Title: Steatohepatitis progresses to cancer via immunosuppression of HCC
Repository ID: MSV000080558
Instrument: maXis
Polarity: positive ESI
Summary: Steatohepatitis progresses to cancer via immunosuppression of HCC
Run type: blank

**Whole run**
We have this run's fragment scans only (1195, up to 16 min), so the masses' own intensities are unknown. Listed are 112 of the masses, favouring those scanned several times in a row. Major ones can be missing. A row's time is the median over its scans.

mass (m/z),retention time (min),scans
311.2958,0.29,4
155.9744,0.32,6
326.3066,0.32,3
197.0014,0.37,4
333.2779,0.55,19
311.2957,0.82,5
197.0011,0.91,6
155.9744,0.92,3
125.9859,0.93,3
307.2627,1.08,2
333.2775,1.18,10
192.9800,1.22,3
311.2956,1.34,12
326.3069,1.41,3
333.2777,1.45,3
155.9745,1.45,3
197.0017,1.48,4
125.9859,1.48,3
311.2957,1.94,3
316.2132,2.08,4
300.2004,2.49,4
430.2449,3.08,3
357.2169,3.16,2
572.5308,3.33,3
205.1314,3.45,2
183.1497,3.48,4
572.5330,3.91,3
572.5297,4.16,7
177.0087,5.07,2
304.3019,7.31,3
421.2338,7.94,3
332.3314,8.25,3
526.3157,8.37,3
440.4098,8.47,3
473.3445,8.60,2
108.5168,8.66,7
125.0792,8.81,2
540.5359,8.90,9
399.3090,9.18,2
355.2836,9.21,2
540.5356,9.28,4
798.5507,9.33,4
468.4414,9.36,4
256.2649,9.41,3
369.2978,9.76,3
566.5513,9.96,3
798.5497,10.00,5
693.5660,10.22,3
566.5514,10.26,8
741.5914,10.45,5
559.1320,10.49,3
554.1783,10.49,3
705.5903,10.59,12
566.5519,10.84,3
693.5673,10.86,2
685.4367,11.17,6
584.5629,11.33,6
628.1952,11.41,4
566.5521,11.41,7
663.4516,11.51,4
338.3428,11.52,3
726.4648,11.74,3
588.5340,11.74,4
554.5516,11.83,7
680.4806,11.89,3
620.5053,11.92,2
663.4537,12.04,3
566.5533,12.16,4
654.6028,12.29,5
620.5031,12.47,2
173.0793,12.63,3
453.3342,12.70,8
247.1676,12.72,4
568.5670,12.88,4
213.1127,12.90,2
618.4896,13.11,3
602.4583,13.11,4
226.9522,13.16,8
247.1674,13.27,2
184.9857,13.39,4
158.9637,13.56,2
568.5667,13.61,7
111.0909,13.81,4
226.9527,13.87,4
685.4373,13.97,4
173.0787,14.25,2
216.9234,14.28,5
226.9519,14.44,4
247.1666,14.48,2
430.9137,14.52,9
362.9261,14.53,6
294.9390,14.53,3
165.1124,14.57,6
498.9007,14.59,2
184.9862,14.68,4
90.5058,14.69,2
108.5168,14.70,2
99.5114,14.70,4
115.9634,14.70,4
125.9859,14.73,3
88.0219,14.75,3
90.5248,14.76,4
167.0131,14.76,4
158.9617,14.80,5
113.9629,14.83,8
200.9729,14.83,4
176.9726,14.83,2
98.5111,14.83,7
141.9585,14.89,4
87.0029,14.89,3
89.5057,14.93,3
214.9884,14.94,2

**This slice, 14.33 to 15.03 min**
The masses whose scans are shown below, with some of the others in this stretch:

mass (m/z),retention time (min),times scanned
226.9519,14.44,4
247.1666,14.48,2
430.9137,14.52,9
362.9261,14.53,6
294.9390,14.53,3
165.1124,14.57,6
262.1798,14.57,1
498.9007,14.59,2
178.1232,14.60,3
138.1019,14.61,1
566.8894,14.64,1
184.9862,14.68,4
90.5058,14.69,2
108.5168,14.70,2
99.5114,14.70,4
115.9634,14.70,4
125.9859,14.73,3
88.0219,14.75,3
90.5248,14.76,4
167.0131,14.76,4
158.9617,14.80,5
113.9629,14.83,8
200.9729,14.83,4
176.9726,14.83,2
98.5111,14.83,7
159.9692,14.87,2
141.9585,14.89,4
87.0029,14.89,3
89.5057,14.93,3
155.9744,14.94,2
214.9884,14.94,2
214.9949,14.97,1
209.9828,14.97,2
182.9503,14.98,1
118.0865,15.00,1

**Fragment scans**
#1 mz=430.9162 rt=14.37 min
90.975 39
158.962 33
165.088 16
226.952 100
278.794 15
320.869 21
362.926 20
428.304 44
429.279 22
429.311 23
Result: Likely salt cluster ion. This scan alone may not settle the call.

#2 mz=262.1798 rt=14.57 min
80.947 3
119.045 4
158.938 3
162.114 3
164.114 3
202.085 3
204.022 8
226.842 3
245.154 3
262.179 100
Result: Tentative composition C16H24NO2+. This scan alone may not settle the call.

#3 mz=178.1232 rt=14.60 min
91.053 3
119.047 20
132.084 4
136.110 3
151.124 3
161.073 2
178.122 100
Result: Ion formula C11H16NO+; adduct and structure open.
Ranked candidates for C11H16NO [M]+:
  (2-formylphenyl)methyl-trimethylazanium, C[N+](C)(C)Cc1ccccc1C=O 33%
  trimethyl(phenacyl)azanium, C[N+](C)(C)CC(=O)c1ccccc1 25%
  something else 42%
Fragment ions:
  91.053 = C7H7+ (loss of C4H9NO)
  119.047 = C8H7O+ (loss of C3H9N)
  136.110 = C9H14N+ (loss of C2H2O)
  178.122 = precursor

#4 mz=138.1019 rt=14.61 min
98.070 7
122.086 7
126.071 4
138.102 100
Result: Ion formula C7H12N3+; adduct and structure open. This scan alone may not settle the call.

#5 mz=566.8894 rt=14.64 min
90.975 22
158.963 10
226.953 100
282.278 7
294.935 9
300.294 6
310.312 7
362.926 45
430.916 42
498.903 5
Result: Likely salt cluster ion.

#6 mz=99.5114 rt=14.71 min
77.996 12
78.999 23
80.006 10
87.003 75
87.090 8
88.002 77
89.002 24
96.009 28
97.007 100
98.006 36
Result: Formula: undetermined. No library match.

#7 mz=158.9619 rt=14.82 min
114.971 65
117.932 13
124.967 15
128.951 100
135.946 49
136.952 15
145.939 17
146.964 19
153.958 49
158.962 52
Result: Likely salt cluster ion.

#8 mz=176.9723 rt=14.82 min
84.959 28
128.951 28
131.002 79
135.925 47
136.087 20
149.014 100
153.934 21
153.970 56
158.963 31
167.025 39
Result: Tentative composition CH7O6P2+. Some main peaks are unassigned, so the spectrum may be mixed.

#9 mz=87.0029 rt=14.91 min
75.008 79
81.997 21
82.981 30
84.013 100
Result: Likely inorganic or metal-containing ion. This scan alone may not settle the call.

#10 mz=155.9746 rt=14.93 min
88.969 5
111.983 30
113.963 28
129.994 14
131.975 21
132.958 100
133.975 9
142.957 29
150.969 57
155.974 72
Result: Likely inorganic or metal-containing ion.

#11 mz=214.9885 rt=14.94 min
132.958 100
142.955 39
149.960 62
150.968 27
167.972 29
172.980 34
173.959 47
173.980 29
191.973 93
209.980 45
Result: Likely inorganic or metal-containing ion.

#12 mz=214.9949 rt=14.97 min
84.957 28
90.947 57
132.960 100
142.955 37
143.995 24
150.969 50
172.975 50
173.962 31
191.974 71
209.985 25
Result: Likely inorganic or metal-containing ion. This scan alone may not settle the call.

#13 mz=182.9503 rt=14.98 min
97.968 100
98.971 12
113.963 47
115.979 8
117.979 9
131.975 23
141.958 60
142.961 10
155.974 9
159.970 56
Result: Likely inorganic or metal-containing ion.

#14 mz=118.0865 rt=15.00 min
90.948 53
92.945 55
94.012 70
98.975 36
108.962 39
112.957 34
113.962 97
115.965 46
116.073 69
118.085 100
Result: Tentative composition C5H12NO2+. Some main peaks are unassigned, so the spectrum may be mixed.

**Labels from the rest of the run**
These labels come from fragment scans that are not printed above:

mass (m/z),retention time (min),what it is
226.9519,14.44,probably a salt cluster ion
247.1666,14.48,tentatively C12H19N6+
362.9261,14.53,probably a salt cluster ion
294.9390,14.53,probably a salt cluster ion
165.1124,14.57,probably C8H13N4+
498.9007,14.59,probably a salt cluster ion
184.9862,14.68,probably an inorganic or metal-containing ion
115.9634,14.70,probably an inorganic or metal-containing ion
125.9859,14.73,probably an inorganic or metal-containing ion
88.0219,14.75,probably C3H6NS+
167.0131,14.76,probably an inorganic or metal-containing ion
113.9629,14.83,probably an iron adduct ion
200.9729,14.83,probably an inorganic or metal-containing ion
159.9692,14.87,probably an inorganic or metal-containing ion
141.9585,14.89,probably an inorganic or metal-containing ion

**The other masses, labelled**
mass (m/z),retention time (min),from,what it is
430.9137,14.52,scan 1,probably a salt cluster ion
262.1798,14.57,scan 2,tentatively C16H24NO2+
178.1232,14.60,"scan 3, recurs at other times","C11H16NO+ (perhaps background, or a peak's tail)"
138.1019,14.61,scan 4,probably C7H12N3+
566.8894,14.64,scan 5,probably a salt cluster ion
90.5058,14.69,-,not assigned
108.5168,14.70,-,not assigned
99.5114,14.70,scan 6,not assigned
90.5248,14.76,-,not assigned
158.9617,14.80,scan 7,probably a salt cluster ion
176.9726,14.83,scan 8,tentatively CH7O6P2+ (the spectrum may be mixed)
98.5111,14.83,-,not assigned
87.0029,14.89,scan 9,probably an inorganic or metal-containing ion
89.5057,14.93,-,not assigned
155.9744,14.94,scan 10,probably an inorganic or metal-containing ion
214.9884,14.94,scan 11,probably an inorganic or metal-containing ion
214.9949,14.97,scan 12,probably an inorganic or metal-containing ion
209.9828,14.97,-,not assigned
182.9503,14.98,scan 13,probably an inorganic or metal-containing ion
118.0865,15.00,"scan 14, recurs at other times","tentatively C5H12NO2+ (the spectrum may be mixed) (perhaps background, or a peak's tail)"